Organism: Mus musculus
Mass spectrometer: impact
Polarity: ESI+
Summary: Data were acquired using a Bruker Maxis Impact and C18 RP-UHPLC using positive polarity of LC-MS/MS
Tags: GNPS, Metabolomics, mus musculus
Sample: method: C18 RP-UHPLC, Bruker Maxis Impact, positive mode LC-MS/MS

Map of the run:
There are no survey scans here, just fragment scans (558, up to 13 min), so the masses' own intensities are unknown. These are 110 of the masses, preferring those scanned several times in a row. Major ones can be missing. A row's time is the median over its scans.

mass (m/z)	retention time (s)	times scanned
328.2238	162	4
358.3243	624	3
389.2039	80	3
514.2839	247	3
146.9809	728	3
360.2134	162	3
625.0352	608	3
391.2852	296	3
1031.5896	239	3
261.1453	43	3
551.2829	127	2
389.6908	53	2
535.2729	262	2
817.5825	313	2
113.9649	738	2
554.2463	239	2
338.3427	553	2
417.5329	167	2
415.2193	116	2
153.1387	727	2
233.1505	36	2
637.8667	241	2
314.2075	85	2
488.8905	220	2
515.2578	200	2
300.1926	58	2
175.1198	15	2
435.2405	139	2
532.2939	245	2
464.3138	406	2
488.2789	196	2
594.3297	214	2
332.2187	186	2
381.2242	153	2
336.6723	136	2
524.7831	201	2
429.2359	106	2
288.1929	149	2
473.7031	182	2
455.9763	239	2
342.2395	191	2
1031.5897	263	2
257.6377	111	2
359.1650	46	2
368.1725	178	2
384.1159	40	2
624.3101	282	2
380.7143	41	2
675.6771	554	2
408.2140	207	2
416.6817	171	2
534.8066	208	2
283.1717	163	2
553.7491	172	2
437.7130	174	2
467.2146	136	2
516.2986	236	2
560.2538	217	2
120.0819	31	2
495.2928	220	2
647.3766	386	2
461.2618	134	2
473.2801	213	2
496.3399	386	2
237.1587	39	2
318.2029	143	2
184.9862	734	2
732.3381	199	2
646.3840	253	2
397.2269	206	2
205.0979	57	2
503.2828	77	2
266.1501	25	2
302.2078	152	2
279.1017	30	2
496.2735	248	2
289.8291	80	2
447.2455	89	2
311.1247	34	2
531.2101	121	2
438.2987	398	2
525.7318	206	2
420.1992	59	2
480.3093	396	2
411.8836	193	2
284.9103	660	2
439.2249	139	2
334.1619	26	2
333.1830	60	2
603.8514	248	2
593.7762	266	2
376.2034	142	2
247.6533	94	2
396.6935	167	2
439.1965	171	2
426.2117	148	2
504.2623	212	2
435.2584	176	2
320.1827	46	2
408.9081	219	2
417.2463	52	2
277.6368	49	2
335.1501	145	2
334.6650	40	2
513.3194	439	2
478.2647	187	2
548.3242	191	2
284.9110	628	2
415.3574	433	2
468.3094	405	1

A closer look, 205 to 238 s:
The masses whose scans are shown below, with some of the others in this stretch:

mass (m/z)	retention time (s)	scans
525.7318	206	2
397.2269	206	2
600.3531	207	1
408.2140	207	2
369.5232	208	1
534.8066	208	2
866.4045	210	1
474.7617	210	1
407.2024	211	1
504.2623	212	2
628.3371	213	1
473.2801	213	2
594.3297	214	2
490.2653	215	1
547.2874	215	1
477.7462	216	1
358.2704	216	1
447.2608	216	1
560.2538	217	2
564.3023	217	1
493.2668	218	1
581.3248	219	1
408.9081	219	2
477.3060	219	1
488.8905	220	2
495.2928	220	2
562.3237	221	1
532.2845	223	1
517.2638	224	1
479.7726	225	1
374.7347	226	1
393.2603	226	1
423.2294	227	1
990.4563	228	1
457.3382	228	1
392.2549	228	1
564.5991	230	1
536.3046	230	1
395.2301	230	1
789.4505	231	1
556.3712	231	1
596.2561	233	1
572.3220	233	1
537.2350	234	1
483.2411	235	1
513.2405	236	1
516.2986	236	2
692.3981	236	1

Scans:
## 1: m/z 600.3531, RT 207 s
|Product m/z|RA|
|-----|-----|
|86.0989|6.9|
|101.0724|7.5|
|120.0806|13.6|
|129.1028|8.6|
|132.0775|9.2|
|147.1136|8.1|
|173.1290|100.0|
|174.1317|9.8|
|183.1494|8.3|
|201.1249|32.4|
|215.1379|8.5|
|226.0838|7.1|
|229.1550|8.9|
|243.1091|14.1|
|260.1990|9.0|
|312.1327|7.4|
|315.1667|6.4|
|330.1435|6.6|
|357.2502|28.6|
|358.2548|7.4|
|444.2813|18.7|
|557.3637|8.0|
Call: By mass alone: 101.0724 C4H9N2O+.

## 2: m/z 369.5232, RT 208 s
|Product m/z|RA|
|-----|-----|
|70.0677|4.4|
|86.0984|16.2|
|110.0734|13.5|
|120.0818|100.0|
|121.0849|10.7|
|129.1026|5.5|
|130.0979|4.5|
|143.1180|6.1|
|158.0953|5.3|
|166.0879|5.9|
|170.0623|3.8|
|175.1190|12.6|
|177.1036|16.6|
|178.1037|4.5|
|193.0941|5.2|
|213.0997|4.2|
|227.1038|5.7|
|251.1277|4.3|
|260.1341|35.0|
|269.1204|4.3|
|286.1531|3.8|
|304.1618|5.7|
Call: By mass alone: 166.0879 C9H12NO2+.

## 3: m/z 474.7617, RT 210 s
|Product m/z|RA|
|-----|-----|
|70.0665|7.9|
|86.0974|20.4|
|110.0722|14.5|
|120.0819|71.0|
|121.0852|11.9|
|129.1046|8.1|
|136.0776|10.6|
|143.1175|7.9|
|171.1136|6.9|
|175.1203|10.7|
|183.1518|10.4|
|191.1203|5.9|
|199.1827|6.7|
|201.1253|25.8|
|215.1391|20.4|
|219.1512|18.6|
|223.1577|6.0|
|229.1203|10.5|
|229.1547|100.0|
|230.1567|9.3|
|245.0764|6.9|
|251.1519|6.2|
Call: By mass alone: 86.0974 C5H12N+, 70.0665 C4H8N+. Possible markers: 86.0974 (leucine or isoleucine immonium).

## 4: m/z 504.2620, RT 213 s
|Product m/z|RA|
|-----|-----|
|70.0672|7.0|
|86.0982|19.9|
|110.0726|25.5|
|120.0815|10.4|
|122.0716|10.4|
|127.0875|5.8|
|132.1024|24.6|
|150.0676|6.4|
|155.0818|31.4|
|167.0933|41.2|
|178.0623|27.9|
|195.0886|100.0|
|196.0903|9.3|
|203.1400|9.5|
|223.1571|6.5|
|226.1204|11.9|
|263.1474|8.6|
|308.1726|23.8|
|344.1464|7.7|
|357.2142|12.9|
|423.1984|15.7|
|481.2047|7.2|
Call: By mass alone: 127.0875 C6H11N2O+.

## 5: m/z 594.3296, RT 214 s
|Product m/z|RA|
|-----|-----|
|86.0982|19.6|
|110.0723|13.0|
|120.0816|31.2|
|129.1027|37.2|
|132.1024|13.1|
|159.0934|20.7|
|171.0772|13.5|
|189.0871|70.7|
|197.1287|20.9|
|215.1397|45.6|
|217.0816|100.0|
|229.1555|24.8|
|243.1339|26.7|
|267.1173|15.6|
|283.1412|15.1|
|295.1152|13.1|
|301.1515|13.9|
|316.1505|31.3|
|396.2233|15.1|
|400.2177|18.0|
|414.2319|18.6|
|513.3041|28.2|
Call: Unknown.

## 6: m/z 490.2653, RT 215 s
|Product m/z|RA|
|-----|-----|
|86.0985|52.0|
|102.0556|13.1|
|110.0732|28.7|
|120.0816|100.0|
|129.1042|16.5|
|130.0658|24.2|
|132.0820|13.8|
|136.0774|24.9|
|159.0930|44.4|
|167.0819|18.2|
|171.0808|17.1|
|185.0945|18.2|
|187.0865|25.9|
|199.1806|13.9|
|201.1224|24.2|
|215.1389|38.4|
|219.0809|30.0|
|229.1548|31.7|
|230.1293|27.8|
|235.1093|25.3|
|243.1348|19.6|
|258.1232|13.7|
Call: Ion formula probably C24H36N5O6+. A better scan would help confirm this. (p = 0.63).
Fragment ions:
  258.1232 C11H18N2O5+•
  243.1348 C11H19N2O4+
  235.1093 C12H15N2O3+
  230.1293 C13H16N3O+
  229.1548 C11H21N2O3+
  219.0809 C16H11O+
  199.1806 C11H23N2O+
  187.0865 C11H11N2O+
  185.0945 C11H11N3+•
  171.0808 C12H11O+
  167.0819 C8H11N2O2+
  159.0930 C10H11N2+
  132.0820 C9H10N+
  130.0658 C9H8N+
  102.0556 C4H8NO2+

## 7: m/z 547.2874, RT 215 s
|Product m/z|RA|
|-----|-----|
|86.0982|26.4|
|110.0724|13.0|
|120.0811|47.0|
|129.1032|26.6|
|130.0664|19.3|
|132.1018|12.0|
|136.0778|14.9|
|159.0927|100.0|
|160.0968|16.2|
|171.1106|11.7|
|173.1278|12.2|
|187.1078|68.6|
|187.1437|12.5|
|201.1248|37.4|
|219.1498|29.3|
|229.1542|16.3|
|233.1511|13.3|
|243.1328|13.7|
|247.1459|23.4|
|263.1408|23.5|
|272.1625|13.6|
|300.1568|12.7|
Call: C26H39N6O7+; most likely C26H38N6O7 as [M+H]+. No structure assigned. (p = 0.79).
Fragment ions:
  300.1568 C13H22N3O5+
  272.1625 C12H22N3O4+
  263.1408 C14H19N2O3+
  247.1459 C14H19N2O2+
  243.1328 C9H17N5O3+•
  219.1498 C13H19N2O+
  201.1248 C9H17N2O3+
  187.1078 C8H15N2O3+
  159.0927 C10H11N2+
  132.1018 C6H14NO2+
  130.0664 C9H8N+
  110.0724 C5H8N3+

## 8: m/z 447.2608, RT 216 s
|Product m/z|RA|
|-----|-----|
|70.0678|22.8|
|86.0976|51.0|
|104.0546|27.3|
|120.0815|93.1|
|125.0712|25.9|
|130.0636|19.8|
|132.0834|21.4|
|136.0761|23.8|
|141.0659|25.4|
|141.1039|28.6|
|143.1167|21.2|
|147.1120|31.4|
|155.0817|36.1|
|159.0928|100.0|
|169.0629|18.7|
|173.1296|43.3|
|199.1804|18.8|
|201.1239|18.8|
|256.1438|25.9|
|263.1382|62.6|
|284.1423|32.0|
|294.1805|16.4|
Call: C23H35N4O5+; most likely C23H34N4O5 as [M+H]+. No structure assigned. (p = 0.75).
Ranked candidates for C23H34N4O5 [M+H]+:
  0.17 CC(C)CC(NC(=O)C(C)N)C(=O)N1CCCC1C(=O)NC(Cc1ccccc1)C(=O)O
  0.07 CCC(C)C(NC(=O)C(C)N)C(=O)N1CCCC1C(=O)NC(Cc1ccccc1)C(=O)O (in silico)
  0.76 other
Fragment ions:
  256.1438 C12H20N2O4+•
  201.1239 C9H17N2O3+
  199.1804 C11H23N2O+
  173.1296 C8H17N2O2+
  159.0928 C10H11N2+
  155.0817 C7H11N2O2+
  141.1039 C7H13N2O+
  141.0659 C6H9N2O2+
  125.0712 C6H9N2O+
  86.0976 C5H12N+

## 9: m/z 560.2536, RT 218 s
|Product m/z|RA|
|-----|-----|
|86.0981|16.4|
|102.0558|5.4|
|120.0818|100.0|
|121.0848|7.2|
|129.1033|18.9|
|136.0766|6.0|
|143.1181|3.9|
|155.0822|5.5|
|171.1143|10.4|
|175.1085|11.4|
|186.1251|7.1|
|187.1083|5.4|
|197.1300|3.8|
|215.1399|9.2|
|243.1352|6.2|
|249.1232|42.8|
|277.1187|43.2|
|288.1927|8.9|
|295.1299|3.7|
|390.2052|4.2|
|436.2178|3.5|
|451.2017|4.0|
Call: Ion formula probably C25H39N5NaO6S+. This ion alone may not settle the call. (p = 0.52).
Fragment ions:
  288.1927 C13H26N3O4+
  215.1399 C10H19N2O3+
  187.1083 C8H15N2O3+
  175.1085 C7H15N2O3+
  155.0822 C7H11N2O2+
  102.0558 C4H8NO2+

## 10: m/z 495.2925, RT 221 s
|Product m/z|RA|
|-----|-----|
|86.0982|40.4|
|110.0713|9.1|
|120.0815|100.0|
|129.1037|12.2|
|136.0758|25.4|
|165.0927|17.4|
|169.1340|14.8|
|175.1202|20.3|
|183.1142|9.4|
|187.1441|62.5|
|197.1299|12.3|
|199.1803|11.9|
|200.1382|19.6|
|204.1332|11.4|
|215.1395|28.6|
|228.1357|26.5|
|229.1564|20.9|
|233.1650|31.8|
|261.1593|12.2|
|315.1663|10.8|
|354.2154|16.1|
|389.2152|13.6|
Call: By mass alone: 165.0927 C10H13O2+, 110.0713 C5H8N3+.

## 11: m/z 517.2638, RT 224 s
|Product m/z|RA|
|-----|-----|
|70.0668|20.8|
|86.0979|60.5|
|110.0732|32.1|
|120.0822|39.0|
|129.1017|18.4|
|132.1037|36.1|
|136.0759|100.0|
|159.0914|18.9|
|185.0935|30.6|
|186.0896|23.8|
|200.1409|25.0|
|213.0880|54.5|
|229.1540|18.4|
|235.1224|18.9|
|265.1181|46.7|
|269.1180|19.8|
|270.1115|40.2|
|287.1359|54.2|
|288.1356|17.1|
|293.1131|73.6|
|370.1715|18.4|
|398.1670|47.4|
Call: By mass alone: 86.0979 C5H12N+. Possible markers: 86.0979 (leucine or isoleucine immonium).

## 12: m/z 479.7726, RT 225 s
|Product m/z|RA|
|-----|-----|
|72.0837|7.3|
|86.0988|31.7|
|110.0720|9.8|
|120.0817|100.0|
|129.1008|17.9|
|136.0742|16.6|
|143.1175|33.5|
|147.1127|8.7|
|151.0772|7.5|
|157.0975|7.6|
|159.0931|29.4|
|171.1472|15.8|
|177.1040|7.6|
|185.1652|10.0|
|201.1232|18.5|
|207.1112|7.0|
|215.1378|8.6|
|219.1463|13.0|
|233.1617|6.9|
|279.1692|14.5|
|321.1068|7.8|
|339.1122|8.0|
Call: By mass alone: 147.1127 C6H15N2O2+.

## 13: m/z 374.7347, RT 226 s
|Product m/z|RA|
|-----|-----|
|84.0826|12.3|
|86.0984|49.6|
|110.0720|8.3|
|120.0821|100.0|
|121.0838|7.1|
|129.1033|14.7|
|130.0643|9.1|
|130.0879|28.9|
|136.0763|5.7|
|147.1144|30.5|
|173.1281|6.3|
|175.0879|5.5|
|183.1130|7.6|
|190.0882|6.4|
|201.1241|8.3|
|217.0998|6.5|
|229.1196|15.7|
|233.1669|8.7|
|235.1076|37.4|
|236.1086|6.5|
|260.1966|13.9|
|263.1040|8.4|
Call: By mass alone: 130.0879 C6H12NO2+.

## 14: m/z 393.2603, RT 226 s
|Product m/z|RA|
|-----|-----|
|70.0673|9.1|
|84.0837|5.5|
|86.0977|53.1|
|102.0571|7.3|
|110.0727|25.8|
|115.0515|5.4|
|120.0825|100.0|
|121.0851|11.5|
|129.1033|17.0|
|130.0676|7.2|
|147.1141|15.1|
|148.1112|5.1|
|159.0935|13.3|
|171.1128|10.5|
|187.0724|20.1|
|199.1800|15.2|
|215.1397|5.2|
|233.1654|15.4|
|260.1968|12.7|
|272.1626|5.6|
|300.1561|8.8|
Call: By mass alone: 86.0977 C5H12N+. Possible markers: 86.0977 (leucine or isoleucine immonium).

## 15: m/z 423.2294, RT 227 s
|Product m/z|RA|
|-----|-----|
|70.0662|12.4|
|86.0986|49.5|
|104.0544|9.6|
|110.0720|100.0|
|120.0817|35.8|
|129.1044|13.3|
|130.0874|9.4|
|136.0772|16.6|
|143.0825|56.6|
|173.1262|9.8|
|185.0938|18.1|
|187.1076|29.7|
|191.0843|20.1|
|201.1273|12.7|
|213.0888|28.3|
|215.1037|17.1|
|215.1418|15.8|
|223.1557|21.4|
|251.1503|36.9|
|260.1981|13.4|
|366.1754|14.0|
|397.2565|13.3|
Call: By mass alone: 130.0874 C6H12NO2+, 70.0662 C4H8N+.

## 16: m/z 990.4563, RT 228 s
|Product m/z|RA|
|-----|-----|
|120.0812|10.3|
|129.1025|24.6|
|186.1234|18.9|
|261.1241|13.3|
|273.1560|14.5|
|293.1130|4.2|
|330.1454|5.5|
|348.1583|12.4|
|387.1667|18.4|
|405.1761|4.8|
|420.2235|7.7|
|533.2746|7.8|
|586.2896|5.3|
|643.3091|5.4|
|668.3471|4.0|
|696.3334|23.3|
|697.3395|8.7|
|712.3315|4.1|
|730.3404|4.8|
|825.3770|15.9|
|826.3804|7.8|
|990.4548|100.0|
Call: Ion formula probably C48H64N9O14+. (p = 0.67).
Fragment ions:
  990.4548 C48H64N9O14+ precursor
  273.1560 C11H21N4O4+
  261.1241 C14H17N2O3+

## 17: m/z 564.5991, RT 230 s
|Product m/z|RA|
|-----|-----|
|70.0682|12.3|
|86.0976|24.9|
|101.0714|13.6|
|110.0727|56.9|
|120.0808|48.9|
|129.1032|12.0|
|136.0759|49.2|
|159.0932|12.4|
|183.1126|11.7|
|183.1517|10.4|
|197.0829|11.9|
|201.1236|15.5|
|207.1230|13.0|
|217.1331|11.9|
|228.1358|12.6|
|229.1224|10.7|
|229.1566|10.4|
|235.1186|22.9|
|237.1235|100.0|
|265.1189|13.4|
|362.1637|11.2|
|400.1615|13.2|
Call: By mass alone: 101.0714 C4H9N2O+, 86.0976 C5H12N+. Possible markers: 86.0976 (leucine or isoleucine immonium).

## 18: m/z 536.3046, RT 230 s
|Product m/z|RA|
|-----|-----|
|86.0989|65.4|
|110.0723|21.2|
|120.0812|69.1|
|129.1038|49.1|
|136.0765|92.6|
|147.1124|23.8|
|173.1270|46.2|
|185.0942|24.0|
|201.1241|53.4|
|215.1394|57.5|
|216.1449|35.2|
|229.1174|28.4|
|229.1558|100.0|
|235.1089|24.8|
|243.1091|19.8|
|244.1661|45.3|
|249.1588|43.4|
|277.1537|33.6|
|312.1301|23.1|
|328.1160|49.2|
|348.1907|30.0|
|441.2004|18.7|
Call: Unknown.

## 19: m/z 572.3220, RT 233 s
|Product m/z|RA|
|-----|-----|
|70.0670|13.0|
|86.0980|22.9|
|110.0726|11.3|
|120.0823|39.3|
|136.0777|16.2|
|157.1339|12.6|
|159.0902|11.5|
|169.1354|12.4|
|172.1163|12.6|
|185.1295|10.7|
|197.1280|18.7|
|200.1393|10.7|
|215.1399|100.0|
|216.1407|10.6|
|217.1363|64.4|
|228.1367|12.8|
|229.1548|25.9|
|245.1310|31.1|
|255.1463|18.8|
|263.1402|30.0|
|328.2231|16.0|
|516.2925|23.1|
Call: By mass alone: 169.1354 C9H17N2O+.

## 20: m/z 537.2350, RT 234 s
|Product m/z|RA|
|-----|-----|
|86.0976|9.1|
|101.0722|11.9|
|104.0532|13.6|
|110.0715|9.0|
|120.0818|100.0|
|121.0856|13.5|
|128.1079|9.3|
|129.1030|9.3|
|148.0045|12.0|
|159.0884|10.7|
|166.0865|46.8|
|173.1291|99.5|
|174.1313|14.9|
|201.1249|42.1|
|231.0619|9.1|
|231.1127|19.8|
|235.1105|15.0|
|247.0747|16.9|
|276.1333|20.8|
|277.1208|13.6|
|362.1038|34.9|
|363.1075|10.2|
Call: By mass alone: 128.1079 C7H14NO+, 110.0715 C5H8N3+, 101.0722 C4H9N2O+, 86.0976 C5H12N+.

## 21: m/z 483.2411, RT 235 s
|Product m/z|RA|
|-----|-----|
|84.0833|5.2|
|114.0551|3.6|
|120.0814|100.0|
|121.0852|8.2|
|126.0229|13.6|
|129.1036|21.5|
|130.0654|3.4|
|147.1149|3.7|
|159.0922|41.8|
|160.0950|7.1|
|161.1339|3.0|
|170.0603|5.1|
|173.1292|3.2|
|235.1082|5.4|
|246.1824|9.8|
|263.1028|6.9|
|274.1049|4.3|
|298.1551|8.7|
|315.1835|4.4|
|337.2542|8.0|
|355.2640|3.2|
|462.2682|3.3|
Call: By mass alone: 159.0922 C10H11N2+. Possible markers: 159.0922 (tryptophan immonium).

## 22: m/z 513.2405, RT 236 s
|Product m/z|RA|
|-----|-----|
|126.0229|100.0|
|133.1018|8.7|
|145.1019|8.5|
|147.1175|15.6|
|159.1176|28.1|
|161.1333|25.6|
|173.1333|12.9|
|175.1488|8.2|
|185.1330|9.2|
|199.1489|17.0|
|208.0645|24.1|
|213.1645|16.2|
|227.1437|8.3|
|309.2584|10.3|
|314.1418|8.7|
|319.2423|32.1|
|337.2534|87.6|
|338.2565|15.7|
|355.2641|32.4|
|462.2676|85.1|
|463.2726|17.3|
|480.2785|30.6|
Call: By mass alone: 173.1333 C13H17+, 161.1333 C12H17+, 159.1176 C12H15+, 147.1175 C11H15+, 145.1019 C11H13+, 133.1018 C10H13+.

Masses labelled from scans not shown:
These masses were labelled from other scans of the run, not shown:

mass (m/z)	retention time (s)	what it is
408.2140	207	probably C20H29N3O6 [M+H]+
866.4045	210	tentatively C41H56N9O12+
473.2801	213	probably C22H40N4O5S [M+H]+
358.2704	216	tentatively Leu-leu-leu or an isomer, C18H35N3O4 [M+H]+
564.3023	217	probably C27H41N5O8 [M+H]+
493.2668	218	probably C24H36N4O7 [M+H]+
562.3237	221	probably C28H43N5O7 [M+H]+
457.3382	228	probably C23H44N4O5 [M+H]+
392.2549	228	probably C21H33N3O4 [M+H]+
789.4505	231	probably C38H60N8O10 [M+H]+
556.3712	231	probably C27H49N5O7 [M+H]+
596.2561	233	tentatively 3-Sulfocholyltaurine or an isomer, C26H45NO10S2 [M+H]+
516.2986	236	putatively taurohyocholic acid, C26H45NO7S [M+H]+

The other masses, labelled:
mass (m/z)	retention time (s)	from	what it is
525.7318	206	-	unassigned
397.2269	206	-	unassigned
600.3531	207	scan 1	unassigned
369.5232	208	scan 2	unassigned
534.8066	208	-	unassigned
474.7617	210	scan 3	unassigned
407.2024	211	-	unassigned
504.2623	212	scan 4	unassigned
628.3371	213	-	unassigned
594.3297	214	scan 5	unassigned
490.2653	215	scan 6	tentatively C24H36N5O6+
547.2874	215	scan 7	probably C26H38N6O7 [M+H]+
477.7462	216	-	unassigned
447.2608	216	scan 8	probably C23H34N4O5 [M+H]+
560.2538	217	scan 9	tentatively C25H39N5NaO6S+
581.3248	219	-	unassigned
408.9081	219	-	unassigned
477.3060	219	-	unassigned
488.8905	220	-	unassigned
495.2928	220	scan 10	unassigned
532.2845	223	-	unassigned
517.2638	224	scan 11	unassigned
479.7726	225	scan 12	unassigned
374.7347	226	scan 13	unassigned
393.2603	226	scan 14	unassigned
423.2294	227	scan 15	unassigned
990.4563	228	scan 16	tentatively C48H64N9O14+
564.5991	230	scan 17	unassigned
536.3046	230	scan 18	unassigned
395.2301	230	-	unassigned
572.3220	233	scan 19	unassigned
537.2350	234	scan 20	unassigned
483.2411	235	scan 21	unassigned
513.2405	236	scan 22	unassigned
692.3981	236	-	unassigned